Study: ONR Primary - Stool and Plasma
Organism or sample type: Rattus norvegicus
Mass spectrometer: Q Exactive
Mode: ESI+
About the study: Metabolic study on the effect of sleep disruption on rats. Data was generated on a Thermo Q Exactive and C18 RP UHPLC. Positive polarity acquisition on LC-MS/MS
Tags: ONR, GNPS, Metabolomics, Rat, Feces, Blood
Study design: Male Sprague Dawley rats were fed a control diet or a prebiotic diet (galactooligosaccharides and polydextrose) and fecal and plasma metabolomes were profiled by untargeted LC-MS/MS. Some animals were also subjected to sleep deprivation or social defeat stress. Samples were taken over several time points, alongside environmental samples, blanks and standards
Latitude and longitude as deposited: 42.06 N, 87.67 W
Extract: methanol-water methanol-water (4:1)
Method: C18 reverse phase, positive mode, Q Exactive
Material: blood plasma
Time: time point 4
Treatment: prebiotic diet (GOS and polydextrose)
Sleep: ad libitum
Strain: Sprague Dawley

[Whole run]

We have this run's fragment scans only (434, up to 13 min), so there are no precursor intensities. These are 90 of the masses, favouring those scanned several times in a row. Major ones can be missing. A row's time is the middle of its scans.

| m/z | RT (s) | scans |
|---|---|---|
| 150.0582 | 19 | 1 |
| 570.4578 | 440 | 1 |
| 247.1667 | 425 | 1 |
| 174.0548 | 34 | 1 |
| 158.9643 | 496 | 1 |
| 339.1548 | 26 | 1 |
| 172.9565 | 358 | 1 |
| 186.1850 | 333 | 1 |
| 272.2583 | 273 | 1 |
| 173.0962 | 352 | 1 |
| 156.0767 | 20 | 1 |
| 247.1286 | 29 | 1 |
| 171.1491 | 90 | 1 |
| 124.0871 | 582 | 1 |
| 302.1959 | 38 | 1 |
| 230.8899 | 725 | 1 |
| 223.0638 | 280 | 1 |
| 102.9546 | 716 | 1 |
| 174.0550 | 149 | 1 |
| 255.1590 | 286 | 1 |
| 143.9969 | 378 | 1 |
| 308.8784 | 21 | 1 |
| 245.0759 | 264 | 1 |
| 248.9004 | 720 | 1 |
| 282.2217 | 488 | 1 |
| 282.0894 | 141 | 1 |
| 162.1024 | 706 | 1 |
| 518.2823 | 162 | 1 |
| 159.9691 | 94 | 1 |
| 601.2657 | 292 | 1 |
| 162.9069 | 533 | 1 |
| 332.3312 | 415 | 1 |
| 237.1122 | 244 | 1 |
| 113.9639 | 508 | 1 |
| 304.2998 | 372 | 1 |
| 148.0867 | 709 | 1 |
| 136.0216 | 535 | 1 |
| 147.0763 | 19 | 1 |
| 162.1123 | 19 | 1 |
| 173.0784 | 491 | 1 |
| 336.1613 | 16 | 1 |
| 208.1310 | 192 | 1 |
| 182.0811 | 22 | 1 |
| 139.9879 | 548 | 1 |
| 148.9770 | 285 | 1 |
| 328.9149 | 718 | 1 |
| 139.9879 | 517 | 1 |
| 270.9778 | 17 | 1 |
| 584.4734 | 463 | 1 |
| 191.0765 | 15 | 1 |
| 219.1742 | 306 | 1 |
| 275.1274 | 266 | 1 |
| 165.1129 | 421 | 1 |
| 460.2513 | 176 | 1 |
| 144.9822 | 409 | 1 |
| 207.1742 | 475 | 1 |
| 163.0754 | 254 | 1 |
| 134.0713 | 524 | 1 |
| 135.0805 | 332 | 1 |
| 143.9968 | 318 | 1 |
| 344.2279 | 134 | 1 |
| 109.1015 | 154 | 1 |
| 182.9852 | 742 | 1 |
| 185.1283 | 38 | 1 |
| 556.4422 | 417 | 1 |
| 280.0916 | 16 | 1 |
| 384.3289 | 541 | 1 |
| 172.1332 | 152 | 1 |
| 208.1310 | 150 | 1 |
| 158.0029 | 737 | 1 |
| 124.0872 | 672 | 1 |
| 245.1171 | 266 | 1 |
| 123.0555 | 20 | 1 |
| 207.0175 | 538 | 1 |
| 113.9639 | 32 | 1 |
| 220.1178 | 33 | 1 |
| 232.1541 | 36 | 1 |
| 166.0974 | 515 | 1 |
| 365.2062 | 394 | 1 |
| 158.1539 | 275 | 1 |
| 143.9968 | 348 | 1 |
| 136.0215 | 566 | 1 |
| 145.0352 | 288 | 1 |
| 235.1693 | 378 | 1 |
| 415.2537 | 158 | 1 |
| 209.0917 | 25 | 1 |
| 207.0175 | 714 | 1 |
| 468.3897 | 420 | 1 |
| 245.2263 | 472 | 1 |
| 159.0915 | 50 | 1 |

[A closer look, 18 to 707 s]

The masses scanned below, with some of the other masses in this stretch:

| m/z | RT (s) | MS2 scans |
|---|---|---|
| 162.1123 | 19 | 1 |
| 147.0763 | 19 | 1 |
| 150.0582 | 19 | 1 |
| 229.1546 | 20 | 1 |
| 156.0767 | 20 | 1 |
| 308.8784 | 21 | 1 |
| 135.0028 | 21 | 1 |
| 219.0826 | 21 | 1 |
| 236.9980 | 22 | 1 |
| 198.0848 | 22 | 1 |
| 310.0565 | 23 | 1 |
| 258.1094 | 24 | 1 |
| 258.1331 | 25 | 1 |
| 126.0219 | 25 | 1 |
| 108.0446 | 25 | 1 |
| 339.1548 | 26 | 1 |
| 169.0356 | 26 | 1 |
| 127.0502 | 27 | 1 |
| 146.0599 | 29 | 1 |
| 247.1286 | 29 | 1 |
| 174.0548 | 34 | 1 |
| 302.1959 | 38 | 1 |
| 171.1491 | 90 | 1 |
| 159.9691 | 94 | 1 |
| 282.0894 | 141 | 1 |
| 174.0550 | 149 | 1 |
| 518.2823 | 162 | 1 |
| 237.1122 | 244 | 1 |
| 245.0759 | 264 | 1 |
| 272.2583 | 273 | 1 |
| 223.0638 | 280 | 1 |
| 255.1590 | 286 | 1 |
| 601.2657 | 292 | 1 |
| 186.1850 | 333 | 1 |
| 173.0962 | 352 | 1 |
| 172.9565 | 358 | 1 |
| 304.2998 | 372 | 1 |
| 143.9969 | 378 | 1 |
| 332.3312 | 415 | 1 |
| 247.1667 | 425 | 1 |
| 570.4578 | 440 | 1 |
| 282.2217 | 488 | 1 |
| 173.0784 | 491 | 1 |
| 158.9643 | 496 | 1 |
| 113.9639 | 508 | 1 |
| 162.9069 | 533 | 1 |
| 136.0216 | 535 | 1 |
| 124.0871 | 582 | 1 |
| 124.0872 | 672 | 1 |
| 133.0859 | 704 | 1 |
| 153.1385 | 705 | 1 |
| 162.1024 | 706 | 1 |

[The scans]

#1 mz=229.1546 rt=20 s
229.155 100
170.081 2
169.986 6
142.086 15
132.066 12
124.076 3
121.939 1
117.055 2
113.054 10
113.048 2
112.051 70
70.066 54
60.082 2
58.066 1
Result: Tentative composition C11H21N2O3+.

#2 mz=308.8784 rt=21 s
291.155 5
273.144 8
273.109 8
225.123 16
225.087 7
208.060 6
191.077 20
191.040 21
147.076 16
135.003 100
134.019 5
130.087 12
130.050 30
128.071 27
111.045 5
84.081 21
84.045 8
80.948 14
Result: Fragments with one fitting formula: 84.081 C5H10N+. Commonly read as 84.081 (lysine or pipecolate immonium), though other structures fit. No formula scored well. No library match.

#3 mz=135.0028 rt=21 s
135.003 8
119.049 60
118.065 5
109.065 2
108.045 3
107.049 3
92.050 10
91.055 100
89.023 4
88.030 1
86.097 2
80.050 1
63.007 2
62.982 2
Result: No formula scored well. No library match.

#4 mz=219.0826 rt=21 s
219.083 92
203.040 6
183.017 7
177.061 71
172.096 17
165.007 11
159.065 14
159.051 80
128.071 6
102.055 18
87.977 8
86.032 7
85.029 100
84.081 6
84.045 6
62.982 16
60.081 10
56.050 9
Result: No formula scored well. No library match.

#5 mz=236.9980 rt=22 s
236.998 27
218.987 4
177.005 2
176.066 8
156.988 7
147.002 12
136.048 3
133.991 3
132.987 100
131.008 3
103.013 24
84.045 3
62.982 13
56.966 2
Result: Likely inorganic or metal-containing ion. This scan alone may not settle the call. (p = 0.78)

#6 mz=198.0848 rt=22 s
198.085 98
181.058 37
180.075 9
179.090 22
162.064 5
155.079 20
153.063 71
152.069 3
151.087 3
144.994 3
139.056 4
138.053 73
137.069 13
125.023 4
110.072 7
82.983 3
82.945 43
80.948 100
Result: [M+Na]+ of C6H13N3O3: Citrulline, NC(=O)NCCCC(N)C(=O)O. (p = 0.95). Class: Carboxylic acids and derivatives.
Assigned peaks: 198.085 C6H13N3NaO3+ precursor; 181.058 C6H10N2NaO3+ (loss of NH3); 180.075 C6H11N3NaO2+ (loss of H2O); 155.079 C5H12N2NaO2+ (loss of HNCO); 153.063 C5H10N2NaO2+ (loss of CH3NO); 138.053 C5H9NNaO2+ (loss of CH4N2O); 137.069 C5H10N2NaO+ (loss of CH3NO2); 110.072 C5H8N3+
Structure candidates for C6H13N3O3 [M+Na]+, most likely first: 0.95 Citrulline, NC(=O)NCCCC(N)C(=O)O; 0.05 something else

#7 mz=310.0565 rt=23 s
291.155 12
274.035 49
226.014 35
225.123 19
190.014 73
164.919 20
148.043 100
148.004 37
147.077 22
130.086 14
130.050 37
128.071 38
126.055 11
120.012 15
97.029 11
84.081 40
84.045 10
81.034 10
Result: Losses from the precursor: 2 H2O to 274.035, C6H10O5 to 148.004. Fragments with one fitting formula: 147.077 C5H11N2O3+, 130.050 C5H8NO3+, 126.055 C6H8NO2+, 97.029 C5H5O2+, 84.081 C5H10N+, 81.034 C5H5O+. Commonly read as 84.081 (lysine or pipecolate immonium), though other structures fit. Candidate ion formulas, none certain: C8H17NNaO8S+ 0.21. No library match.

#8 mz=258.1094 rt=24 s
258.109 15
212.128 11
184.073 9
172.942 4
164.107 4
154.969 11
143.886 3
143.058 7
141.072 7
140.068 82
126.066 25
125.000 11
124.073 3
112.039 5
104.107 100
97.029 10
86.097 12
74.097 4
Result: Composition C8H21NO6P+; not identified further.

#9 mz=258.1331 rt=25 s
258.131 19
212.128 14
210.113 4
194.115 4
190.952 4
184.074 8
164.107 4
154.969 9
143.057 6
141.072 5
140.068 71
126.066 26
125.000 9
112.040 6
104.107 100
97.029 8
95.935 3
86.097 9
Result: Composition C12H20NO5+; not identified further. (p = 0.95). Class: Carboxylic acids and derivatives. This scan alone may not settle the call.
Assigned peaks: 212.128 C11H18NO3+ (loss of CH2O2); 112.040 C5H6NO2+ (loss of C7H14O3); 104.107 C5H14NO+ (loss of C7H6O4); 97.029 C5H5O2+ (loss of C7H15NO3); 86.097 C5H12N+ (loss of C7H8O5)

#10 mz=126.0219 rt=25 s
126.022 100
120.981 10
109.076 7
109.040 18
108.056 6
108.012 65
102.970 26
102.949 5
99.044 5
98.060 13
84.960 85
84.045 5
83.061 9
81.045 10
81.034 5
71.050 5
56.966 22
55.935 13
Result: [M+H]+ of C2H7NO3S, probably Taurine, NCCS(=O)(=O)O.

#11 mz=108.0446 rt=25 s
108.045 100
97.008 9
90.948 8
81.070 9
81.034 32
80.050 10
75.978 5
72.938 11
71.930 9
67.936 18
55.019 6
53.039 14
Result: Composition C6H6NO+; not identified further. May be an in-source fragment.

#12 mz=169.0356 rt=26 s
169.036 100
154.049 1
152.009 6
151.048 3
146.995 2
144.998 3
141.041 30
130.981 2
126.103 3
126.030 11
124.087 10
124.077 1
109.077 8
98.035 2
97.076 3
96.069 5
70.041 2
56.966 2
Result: [M+H]+ of C5H4N4O3, probably Uric acid, O=c1[nH]c(=O)c2[nH]c(O)nc2[nH]1. (p = 0.85). Class: Imidazopyrimidines.
Assigned peaks: 169.036 C5H5N4O3+ precursor; 141.041 C4H5N4O2+ (loss of CO); 126.030 C4H4N3O2+ (loss of HNCO); 98.035 C3H4N3O+ (loss of C2HNO2)
Structure candidates for C5H4N4O3 [M+H]+, most likely first: 0.85 Uric acid, O=c1[nH]c(=O)c2[nH]c(O)nc2[nH]1; 0.04 2,4-dihydro-1H-pyrazolo[4,3-d]pyrimidine-3,5,7-trione, O=c1[nH]c(=O)c2[nH][nH]c(=O)c2[nH]1; 0.11 something else

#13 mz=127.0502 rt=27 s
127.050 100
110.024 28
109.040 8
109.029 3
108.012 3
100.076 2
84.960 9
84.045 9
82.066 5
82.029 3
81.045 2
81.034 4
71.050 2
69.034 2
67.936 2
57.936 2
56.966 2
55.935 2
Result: [M+H]+ of C5H6N2O2, probably Thymine, Cc1cnc(O)nc1O. (p = 0.80). Class: Diazines.
Assigned peaks: 127.050 C5H7N2O2+ precursor; 110.024 C5H4NO2+ (loss of NH3); 109.040 C5H5N2O+ (loss of H2O); 84.045 C4H6NO+ (loss of HNCO); 82.029 C4H4NO+ (loss of CH3NO); 81.045 C4H5N2+ (loss of CH2O2); 71.050 C4H7O+ (loss of CN2O); 69.034 C4H5O+ (loss of CH2N2O)
Structure candidates for C5H6N2O2 [M+H]+, most likely first: 0.80 Thymine, Cc1cnc(O)nc1O; 0.03 5-methyl-1,2-dihydropyridazine-3,4-dione, Cc1c[nH][nH]c(=O)c1=O; 0.17 something else

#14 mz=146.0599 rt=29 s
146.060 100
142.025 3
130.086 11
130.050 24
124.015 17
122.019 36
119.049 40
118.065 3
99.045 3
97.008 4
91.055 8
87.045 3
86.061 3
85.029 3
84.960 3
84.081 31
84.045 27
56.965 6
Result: Composition C9H8NO+; not identified further. This scan alone may not settle the call.

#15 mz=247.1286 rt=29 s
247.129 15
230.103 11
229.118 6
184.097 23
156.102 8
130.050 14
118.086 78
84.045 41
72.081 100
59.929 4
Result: [M+H]+ of C10H18N2O5, probably gamma-glutamylvaline, CC(C)C(NC(=O)CCC(N)C(=O)O)C(=O)O. (p = 0.71). Class: Carboxylic acids and derivatives.
Assigned peaks: 247.129 C10H19N2O5+ precursor; 230.103 C10H16NO5+ (loss of NH3); 229.118 C10H17N2O4+ (loss of H2O); 184.097 C9H14NO3+ (loss of CH5NO2); 156.102 C8H14NO2+ (loss of C2H5NO3); 130.050 C5H8NO3+ (piece *C(=O)CCC(N)C(=O)O); 118.086 C5H12NO2+ (piece *NC(C(=O)O)C(C)C); 84.045 C4H6NO+ (loss of C6H13NO4); 72.081 C4H10N+ valine immonium
Structure candidates for C10H18N2O5 [M+H]+, most likely first: 0.71 gamma-glutamylvaline, CC(C)C(NC(=O)CCC(N)C(=O)O)C(=O)O; 0.04 2-amino-5-[[(1S)-1-carboxybutyl]amino]-5-oxopentanoic acid, CCCC(NC(=O)CCC(N)C(=O)O)C(=O)O; 0.25 something else

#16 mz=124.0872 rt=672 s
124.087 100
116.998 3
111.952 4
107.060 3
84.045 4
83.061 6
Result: Tentative composition C6H10N3+.

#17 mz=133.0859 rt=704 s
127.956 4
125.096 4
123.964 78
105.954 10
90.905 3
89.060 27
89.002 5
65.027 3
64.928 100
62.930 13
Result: Tentative composition C6H13O3+. Much of the strong signal is not assigned to this ion.

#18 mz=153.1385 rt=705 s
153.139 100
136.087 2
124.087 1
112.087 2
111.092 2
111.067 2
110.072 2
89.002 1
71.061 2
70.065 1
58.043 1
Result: Composition C9H17N2+; not identified further. This scan alone may not settle the call.

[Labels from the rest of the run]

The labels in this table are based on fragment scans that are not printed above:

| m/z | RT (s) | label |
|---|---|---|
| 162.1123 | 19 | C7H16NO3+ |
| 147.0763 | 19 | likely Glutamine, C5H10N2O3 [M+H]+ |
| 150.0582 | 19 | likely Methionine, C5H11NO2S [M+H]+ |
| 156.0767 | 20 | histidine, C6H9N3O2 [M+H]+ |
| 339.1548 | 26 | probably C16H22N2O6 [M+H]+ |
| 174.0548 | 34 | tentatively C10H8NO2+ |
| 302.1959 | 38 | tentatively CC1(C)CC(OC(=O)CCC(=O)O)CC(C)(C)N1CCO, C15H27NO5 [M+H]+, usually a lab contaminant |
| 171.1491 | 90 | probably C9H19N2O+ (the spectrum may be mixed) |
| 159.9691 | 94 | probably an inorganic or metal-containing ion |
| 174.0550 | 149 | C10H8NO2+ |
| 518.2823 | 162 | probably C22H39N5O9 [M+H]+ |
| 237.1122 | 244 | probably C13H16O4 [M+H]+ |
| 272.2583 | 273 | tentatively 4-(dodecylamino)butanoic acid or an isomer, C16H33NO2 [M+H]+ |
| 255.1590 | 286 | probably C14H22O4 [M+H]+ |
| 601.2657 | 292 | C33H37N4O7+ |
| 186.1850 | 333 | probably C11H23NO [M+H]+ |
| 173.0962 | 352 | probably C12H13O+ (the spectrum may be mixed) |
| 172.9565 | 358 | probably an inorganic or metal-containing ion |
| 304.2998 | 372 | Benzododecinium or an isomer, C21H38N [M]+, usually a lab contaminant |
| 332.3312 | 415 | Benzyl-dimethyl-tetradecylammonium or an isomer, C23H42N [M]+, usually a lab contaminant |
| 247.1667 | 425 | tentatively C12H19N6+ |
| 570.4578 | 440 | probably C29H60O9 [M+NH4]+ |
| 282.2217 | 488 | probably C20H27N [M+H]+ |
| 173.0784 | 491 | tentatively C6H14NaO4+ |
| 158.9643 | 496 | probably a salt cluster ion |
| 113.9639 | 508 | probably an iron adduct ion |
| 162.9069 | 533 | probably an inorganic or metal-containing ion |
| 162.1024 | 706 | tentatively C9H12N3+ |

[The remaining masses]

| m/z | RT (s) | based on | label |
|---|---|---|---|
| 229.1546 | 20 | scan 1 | tentatively C11H21N2O3+ |
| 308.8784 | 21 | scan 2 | unassigned |
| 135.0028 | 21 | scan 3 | unassigned |
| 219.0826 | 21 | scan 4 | unassigned |
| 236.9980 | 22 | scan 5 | probably an inorganic or metal-containing ion |
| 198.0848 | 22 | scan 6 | Citrulline, C6H13N3O3 [M+Na]+ |
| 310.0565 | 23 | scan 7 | unassigned |
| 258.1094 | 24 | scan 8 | probably C8H21NO6P+ |
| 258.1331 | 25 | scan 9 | probably C12H20NO5+ |
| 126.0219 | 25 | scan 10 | likely Taurine, C2H7NO3S [M+H]+ |
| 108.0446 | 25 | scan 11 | probably C6H6NO+ |
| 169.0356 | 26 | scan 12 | likely Uric acid, C5H4N4O3 [M+H]+ |
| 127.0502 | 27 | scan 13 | likely Thymine, C5H6N2O2 [M+H]+ |
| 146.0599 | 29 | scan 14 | probably C9H8NO+ |
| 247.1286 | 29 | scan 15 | likely gamma-glutamylvaline, C10H18N2O5 [M+H]+ |
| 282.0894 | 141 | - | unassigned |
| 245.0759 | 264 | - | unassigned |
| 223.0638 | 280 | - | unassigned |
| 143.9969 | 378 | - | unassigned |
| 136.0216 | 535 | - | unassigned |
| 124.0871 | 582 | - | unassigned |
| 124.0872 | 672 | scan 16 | tentatively C6H10N3+ |
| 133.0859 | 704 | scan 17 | tentatively C6H13O3+ (the spectrum may be mixed) |
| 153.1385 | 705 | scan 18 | probably C9H17N2+ |